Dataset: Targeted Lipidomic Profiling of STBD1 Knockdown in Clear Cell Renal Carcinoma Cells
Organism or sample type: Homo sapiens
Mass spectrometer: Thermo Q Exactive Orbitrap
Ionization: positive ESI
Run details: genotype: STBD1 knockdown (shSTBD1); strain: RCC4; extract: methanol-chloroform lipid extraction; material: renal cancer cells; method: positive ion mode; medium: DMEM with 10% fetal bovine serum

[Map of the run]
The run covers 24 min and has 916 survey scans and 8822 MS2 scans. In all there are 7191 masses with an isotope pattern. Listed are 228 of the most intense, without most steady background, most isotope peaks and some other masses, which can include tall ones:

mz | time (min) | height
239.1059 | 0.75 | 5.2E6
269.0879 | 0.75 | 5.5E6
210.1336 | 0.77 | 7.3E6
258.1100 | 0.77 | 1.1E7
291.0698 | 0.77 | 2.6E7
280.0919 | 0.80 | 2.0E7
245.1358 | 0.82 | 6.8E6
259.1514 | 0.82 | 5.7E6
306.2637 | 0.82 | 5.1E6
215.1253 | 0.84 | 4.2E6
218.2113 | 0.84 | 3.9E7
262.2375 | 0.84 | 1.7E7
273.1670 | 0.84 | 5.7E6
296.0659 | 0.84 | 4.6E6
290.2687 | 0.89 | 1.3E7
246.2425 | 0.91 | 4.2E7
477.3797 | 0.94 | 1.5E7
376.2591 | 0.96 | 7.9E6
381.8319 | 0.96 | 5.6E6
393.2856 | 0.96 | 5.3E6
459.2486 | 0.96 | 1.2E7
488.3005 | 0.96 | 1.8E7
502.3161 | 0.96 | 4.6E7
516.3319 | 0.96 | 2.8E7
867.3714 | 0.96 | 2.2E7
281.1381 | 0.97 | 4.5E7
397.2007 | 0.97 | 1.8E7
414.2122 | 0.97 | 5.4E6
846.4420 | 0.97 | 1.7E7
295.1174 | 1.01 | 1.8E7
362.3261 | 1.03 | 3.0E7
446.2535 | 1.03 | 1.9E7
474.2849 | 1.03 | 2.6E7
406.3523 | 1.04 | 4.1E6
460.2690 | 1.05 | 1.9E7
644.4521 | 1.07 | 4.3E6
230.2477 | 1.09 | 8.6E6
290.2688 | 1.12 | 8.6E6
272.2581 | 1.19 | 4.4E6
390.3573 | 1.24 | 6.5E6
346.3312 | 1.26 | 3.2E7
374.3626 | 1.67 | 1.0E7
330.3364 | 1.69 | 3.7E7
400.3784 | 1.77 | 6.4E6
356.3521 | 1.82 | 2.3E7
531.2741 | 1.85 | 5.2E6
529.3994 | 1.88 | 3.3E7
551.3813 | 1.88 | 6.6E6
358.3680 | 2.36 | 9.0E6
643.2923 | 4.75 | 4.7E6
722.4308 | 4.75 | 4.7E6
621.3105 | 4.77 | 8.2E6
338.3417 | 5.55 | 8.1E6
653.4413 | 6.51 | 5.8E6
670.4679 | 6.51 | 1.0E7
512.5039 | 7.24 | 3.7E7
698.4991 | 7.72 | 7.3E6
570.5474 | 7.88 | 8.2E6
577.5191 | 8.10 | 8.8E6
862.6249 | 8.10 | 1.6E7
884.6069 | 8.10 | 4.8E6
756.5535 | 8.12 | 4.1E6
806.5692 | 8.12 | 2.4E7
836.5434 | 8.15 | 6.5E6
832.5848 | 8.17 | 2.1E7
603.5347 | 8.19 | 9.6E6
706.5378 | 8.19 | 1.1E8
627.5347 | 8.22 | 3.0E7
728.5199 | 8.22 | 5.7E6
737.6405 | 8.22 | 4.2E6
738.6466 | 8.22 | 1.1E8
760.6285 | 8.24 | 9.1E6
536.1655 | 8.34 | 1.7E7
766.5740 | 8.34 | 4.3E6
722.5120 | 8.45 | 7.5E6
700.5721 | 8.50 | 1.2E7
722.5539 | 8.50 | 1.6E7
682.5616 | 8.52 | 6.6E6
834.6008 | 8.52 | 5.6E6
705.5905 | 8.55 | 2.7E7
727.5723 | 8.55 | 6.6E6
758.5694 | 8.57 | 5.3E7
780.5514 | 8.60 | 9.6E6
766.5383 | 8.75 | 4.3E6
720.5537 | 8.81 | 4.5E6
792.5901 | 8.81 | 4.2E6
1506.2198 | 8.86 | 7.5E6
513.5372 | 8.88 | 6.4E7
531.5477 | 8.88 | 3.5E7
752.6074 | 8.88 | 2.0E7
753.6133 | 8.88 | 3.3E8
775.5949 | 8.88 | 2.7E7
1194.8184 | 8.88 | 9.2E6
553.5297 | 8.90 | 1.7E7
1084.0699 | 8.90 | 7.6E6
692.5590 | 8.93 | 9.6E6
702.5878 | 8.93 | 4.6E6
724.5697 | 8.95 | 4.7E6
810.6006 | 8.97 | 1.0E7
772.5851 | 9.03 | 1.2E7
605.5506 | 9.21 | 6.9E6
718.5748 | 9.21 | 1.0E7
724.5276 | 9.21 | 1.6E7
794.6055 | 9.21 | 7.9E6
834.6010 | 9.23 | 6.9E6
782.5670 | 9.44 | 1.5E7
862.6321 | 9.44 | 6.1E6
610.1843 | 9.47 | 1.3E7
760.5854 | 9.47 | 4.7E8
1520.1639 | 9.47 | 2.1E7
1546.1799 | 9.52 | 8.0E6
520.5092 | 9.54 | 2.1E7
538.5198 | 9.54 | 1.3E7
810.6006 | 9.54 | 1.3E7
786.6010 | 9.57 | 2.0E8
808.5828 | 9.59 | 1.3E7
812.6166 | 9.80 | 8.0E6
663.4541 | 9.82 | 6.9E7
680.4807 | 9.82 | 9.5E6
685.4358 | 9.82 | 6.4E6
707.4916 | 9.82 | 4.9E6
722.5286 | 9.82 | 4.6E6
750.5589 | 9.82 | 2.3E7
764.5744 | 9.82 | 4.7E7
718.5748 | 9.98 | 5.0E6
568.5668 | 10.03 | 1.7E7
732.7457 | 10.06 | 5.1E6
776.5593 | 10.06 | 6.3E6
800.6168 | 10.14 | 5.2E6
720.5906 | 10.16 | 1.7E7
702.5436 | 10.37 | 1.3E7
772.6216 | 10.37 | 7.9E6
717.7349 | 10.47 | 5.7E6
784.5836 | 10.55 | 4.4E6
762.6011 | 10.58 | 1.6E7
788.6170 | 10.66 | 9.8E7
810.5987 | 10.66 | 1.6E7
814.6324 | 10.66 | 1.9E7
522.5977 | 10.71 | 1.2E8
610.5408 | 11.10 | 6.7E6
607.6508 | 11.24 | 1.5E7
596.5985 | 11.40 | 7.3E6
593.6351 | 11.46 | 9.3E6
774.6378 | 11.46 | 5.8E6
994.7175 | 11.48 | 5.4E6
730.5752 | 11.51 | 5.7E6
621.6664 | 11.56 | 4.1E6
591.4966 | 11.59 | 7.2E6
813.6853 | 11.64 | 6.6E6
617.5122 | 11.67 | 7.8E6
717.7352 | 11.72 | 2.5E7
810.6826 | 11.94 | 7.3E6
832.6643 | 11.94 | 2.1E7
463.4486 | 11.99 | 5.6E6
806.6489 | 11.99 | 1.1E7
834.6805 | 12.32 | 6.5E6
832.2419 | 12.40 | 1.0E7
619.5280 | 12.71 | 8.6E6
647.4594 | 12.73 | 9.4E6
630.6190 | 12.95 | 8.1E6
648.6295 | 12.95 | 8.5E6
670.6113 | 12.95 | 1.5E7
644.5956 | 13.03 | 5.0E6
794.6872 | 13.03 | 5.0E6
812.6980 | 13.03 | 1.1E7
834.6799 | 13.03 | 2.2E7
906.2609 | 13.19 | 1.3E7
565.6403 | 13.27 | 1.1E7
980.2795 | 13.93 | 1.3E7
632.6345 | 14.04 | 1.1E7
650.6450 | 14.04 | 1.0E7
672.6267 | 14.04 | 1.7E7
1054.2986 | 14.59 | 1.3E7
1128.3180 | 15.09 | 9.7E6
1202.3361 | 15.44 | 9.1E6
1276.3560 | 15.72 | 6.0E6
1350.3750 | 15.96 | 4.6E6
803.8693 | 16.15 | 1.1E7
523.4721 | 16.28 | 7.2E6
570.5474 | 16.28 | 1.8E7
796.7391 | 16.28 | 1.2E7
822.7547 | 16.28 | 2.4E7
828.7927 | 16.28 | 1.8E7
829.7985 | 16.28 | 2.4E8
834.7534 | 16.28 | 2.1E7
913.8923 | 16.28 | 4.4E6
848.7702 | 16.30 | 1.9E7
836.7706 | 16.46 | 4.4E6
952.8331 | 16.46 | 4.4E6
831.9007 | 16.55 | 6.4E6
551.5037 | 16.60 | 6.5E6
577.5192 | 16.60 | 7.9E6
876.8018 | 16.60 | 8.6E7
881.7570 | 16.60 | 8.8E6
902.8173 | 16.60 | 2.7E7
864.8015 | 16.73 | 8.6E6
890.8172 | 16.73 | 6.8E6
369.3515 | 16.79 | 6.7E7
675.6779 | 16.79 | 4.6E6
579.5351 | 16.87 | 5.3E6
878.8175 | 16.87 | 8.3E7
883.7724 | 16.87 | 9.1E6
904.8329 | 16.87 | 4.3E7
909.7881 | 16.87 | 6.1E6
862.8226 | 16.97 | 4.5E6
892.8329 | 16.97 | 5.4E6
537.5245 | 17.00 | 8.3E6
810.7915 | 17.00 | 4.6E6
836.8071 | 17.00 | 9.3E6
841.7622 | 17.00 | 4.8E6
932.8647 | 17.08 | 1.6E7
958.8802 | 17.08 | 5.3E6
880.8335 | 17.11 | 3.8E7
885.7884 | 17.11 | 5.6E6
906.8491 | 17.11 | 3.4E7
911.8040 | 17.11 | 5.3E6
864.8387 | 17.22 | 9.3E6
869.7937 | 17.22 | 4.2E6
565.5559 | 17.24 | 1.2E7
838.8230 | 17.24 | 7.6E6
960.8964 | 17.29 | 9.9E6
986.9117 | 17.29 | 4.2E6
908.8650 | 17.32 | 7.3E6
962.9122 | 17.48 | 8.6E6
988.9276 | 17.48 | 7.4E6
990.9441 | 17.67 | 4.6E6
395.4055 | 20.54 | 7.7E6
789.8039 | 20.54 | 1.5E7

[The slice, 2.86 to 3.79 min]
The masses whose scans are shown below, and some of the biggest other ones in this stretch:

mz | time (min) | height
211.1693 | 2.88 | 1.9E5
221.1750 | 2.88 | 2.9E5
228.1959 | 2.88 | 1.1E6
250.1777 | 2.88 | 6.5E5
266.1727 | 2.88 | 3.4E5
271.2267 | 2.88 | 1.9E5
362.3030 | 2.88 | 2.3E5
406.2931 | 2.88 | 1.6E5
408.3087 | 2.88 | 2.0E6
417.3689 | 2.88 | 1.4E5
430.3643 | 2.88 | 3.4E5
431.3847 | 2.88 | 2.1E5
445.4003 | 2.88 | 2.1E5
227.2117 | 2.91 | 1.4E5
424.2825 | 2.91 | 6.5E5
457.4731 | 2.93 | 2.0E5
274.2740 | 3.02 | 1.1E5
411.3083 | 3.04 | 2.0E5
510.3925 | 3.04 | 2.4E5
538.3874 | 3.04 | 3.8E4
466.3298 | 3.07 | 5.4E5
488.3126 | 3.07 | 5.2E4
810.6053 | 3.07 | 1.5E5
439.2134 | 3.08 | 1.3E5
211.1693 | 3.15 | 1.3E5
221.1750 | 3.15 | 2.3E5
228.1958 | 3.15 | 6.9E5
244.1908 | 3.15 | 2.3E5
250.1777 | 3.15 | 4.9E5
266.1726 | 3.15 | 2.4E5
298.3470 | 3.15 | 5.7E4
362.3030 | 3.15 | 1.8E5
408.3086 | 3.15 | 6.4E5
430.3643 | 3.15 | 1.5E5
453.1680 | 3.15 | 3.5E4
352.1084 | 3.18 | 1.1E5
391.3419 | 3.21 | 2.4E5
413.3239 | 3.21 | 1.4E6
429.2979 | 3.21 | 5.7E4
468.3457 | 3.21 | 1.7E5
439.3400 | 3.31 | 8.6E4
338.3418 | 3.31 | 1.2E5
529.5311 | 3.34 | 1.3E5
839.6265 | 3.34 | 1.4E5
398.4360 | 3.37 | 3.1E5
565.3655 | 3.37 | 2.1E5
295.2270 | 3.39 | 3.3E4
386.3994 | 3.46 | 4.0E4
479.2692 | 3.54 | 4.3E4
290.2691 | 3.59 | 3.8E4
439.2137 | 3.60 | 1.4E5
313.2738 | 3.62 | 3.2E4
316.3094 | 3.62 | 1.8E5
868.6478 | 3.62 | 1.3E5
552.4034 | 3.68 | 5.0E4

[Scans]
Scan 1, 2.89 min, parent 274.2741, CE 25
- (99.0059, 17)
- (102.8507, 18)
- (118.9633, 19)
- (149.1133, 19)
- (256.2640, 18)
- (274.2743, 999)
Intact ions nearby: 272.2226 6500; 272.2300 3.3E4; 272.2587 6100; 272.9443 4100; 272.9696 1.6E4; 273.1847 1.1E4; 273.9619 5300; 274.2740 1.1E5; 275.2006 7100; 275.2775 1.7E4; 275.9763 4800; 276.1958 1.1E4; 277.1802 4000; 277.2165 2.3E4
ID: Best ion formula, uncertain: C16H36NO2+.

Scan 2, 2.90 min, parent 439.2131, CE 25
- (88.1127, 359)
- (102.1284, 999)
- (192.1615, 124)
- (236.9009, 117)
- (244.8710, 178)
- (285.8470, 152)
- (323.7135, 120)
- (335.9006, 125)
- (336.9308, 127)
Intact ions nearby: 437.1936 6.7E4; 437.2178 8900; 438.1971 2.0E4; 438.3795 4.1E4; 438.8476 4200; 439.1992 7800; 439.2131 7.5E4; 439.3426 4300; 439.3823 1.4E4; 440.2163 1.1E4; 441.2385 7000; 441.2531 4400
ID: By mass alone: 102.1284 C6H16N+, 88.1127 C5H14N+. Ranked ion formulas (unconfirmed): C27H27N4O2+ 0.33. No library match.

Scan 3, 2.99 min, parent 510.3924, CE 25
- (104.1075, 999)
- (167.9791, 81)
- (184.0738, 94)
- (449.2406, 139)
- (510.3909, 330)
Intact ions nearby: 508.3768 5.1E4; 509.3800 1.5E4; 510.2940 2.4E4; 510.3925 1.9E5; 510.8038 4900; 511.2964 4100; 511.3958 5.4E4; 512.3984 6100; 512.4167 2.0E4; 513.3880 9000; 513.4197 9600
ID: Tentatively the lipid LPC O-18:0 (C26H56NO6P, [M+H]+). Confidence 0.67.
Peaks:
  510.3909 precursor
  184.0738 C5H15NO4P+
  104.1075 C5H14NO+

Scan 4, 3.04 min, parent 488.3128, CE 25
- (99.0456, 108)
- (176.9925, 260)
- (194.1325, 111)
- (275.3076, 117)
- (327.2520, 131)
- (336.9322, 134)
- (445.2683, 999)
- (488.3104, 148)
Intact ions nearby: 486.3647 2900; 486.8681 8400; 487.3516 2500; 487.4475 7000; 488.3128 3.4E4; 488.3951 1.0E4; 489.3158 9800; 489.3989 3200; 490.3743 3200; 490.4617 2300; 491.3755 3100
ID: Best ion formula, uncertain: C23H48NNaO6P+. Another ion of the same compound would help confirm this.

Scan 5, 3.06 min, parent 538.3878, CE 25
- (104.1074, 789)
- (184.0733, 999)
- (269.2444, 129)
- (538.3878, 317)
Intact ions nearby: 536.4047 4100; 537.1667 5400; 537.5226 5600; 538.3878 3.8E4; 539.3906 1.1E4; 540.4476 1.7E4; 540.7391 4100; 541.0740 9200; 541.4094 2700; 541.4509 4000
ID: Tentatively the lipid LPC 19:0 (C27H56NO7P, [M+H]+). Confidence 0.53.
Peaks:
  538.3878 precursor
  184.0733 C5H15NO4P+
  104.1074 C5H14NO+

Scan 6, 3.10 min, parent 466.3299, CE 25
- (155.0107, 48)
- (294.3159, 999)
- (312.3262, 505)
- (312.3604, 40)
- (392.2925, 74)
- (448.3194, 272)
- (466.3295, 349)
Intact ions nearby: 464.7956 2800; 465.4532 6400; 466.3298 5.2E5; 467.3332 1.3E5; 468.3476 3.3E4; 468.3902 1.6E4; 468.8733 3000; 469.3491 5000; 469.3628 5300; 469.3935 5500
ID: Composition C23H49NO6P+; not identified further.

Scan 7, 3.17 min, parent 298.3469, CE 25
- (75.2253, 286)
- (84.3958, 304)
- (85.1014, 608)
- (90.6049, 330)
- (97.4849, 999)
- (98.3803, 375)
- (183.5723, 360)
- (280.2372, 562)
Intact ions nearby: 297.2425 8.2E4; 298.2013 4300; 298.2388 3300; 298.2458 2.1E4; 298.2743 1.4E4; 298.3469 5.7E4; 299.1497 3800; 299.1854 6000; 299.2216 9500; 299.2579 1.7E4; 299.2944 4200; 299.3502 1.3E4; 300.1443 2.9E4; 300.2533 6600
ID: Composition C20H44N+; not identified further. A better scan would help confirm this. Some main peaks are unassigned, so the spectrum may be mixed.

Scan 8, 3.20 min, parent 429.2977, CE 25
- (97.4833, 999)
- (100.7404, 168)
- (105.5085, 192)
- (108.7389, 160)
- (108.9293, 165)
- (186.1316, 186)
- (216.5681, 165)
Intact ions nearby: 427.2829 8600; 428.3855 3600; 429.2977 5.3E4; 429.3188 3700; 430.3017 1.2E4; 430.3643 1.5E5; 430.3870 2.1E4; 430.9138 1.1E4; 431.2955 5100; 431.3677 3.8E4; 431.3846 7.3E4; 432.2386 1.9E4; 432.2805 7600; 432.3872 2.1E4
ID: Best ion formula, uncertain: C22H46KO5+. Another ion of the same compound would help confirm this. Some main peaks are unassigned, so the spectrum may be mixed.

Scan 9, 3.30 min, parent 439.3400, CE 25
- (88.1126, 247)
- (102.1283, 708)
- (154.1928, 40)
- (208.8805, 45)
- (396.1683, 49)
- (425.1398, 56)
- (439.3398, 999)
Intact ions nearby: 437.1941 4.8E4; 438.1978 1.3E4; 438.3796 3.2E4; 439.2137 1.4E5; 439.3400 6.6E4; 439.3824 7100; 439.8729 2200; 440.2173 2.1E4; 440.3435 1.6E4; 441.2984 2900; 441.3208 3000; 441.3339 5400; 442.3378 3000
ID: By mass alone: 102.1283 C6H16N+, 88.1126 C5H14N+. No formula scored well. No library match. The spectrum may be mixed.

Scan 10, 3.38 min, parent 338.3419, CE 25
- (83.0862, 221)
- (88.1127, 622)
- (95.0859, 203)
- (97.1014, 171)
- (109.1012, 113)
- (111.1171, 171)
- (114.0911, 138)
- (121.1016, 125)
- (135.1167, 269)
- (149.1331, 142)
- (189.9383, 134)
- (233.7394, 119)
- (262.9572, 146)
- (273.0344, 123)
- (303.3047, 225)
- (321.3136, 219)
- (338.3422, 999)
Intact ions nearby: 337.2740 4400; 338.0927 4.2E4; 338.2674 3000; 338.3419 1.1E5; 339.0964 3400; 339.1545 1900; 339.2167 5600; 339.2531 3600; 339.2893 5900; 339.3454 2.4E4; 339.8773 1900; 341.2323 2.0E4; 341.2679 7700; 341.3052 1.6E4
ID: Likely the lipid FA 22:1 amide (C22H43NO, [M+H]+). Confidence 0.81.
Peaks:
  338.3422 precursor
  149.1331 C11H17+
  135.1167 C10H15+
  121.1016 C9H13+
  114.0911 C6H12NO+
  111.1171 C8H15+
  109.1012 C8H13+
  97.1014 C7H13+
  95.0859 C7H11+
  88.1127 C5H14N+
  83.0862 C6H11+

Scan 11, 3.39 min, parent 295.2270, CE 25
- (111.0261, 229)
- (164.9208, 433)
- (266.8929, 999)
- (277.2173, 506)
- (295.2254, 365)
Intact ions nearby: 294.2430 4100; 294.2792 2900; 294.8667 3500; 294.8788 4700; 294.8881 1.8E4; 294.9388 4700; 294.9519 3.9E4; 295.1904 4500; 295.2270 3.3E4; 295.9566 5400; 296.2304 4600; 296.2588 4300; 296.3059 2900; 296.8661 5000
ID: Best ion formula, uncertain: C18H31O3+. Some main peaks are unassigned, so the spectrum may be mixed. The spectrum may be mixed.

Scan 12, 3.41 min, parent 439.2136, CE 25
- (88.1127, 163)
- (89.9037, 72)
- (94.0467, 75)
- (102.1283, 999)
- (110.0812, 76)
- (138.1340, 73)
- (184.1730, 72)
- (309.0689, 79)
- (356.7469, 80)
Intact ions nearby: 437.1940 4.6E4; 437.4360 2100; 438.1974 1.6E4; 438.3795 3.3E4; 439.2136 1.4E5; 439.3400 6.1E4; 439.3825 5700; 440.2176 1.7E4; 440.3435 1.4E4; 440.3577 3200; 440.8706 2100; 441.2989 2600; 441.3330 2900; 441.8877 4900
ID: By mass alone: 102.1283 C6H16N+, 88.1127 C5H14N+. No formula scored well. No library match.

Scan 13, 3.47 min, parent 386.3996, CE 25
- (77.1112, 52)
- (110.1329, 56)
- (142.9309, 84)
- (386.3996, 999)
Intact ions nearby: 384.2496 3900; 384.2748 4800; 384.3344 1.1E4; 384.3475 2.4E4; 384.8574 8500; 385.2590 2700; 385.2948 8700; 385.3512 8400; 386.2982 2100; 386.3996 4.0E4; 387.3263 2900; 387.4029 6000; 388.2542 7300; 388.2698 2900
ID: Best ion formula, uncertain: C24H52NO2+.

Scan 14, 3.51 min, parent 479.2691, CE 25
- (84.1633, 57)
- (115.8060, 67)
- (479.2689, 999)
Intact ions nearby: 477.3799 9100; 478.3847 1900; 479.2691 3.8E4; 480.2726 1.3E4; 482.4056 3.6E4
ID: Best ion formula, uncertain: C28H41NaO3P+. Another ion of the same compound would help confirm this.

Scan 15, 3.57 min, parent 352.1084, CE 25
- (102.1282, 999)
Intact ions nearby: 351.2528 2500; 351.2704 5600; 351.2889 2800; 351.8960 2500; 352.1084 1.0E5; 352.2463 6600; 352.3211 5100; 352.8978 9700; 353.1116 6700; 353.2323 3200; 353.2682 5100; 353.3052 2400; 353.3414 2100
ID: By mass alone: 102.1282 C6H16N+. Ranked ion formulas (unconfirmed): C9H22NO13+ 0.27. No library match.

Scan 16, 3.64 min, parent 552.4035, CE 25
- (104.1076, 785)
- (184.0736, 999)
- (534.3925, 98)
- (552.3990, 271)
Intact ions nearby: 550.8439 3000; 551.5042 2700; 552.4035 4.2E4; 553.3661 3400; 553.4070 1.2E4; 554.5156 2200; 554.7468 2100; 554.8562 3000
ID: Likely formula C28H58NO7P ([M+H]+, ion C28H59NO7P+). Confidence 0.97. Likely class: Glycerophospholipids.
Peaks:
  552.3990 precursor
  184.0736 C5H15NO4P+
  104.1076 C5H14NO+

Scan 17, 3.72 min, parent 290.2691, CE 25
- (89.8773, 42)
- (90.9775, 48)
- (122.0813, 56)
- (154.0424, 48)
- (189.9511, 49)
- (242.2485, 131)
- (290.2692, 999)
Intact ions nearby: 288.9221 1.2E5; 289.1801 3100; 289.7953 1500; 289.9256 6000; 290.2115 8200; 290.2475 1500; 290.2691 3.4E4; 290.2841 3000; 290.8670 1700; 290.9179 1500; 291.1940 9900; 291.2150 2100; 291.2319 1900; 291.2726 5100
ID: Best ion formula, uncertain: C16H36NO3+. Confidence 0.68.
Peaks:
  290.2692 precursor
  242.2485 C15H32NO+ (CH4O2 lost)
  122.0813 C4H12NO3+

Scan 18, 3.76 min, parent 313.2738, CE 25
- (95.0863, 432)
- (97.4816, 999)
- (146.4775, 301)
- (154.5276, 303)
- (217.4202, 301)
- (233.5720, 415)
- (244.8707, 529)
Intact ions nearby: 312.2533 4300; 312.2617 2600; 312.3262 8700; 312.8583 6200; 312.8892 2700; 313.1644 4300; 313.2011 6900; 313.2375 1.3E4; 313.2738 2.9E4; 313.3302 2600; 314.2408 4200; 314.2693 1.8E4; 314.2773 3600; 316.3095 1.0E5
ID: Best ion formula, uncertain: C19H37O3+. A better scan would help confirm this. Some main peaks are unassigned, so the spectrum may be mixed. The spectrum may be mixed.

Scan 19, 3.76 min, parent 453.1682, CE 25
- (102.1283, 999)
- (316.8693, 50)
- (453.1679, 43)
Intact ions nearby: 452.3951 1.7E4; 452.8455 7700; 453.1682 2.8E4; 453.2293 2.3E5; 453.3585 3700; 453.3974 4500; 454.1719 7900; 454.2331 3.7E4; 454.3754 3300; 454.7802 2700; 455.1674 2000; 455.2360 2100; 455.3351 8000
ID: Best ion formula, uncertain: C24H30KO6+. Another ion of the same compound would help confirm this. Some main peaks are unassigned, so the spectrum may be mixed. The spectrum may be mixed.

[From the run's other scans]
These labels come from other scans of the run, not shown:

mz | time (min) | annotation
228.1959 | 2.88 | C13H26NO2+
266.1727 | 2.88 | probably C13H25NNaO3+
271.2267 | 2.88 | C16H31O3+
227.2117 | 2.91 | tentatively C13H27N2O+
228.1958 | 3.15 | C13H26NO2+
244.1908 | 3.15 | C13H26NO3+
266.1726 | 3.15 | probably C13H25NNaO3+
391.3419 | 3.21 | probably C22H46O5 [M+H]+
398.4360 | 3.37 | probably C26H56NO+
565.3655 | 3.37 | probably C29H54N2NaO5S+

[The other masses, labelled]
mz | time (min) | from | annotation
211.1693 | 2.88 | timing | probably [M+H-NH3]+ of the molecule that gives 228.1959 (C13H25NO2)
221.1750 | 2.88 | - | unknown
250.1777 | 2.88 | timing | probably [M+Na]+ of the molecule that gives 228.1959 (C13H25NO2)
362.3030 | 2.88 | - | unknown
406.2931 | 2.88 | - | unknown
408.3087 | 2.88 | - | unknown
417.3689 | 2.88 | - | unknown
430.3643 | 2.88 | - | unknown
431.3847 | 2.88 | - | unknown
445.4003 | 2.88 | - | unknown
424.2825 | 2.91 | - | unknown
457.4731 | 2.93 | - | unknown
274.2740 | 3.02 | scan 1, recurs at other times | tentatively C16H36NO2+ (perhaps background, or a peak's tail)
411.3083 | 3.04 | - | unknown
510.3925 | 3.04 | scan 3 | tentatively LPC O-18:0, C26H56NO6P [M+H]+
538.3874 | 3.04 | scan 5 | tentatively LPC 19:0, C27H56NO7P [M+H]+
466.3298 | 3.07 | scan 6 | probably C23H49NO6P+
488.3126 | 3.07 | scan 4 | tentatively C23H48NNaO6P+
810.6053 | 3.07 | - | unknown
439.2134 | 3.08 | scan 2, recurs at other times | unknown (perhaps background, or a peak's tail)
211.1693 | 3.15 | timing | probably [M+H-NH3]+ of the molecule that gives 228.1958 (C13H25NO2)
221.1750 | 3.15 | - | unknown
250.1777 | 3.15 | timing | probably [M+Na]+ of the molecule that gives 228.1958 (C13H25NO2)
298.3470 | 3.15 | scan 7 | probably C20H44N+ (the spectrum may be mixed)
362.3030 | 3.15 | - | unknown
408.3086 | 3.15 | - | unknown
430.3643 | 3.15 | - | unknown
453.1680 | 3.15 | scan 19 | tentatively C24H30KO6+ (the spectrum may be mixed)
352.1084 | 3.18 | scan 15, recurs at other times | unknown (perhaps background, or a peak's tail)
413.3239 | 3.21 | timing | probably [M+Na]+ of the molecule that gives 391.3419 (C22H46O5)
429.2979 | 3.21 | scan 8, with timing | probably [M+K]+ of the molecule that gives 391.3419 (C22H46O5)
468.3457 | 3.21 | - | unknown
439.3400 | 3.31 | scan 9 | unknown
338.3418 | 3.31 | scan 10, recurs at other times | likely FA 22:1 amide, C22H43NO [M+H]+, usually a lab contaminant (perhaps background, or a peak's tail)
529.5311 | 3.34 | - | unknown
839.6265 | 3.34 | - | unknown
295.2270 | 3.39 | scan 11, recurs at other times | tentatively C18H31O3+ (the spectrum may be mixed) (perhaps background, or a peak's tail)
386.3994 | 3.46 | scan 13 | tentatively C24H52NO2+
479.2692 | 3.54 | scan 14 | tentatively C28H41NaO3P+
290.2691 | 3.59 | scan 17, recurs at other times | tentatively C16H36NO3+ (perhaps background, or a peak's tail)
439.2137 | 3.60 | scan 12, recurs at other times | unknown (perhaps background, or a peak's tail)
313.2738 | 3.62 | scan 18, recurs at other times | tentatively C19H37O3+ (the spectrum may be mixed) (perhaps background, or a peak's tail)
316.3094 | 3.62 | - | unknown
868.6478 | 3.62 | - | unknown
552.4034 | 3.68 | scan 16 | probably C28H58NO7P [M+H]+

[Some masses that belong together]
- At 2.88 min, 3 masses probably come from one molecule, C13H25NO2: 228.1959 [M+H]+, 250.1777 [M+Na]+ and 211.1693 [M+H-NH3]+.
- At 3.15 min, 3 masses probably come from one molecule, C13H25NO2: 228.1958 [M+H]+, 250.1777 [M+Na]+ and 211.1693 [M+H-NH3]+.
- At 3.21 min, 3 masses probably come from one molecule, C22H46O5: 391.3419 [M+H]+, 413.3239 [M+Na]+ and 429.2979 [M+K]+.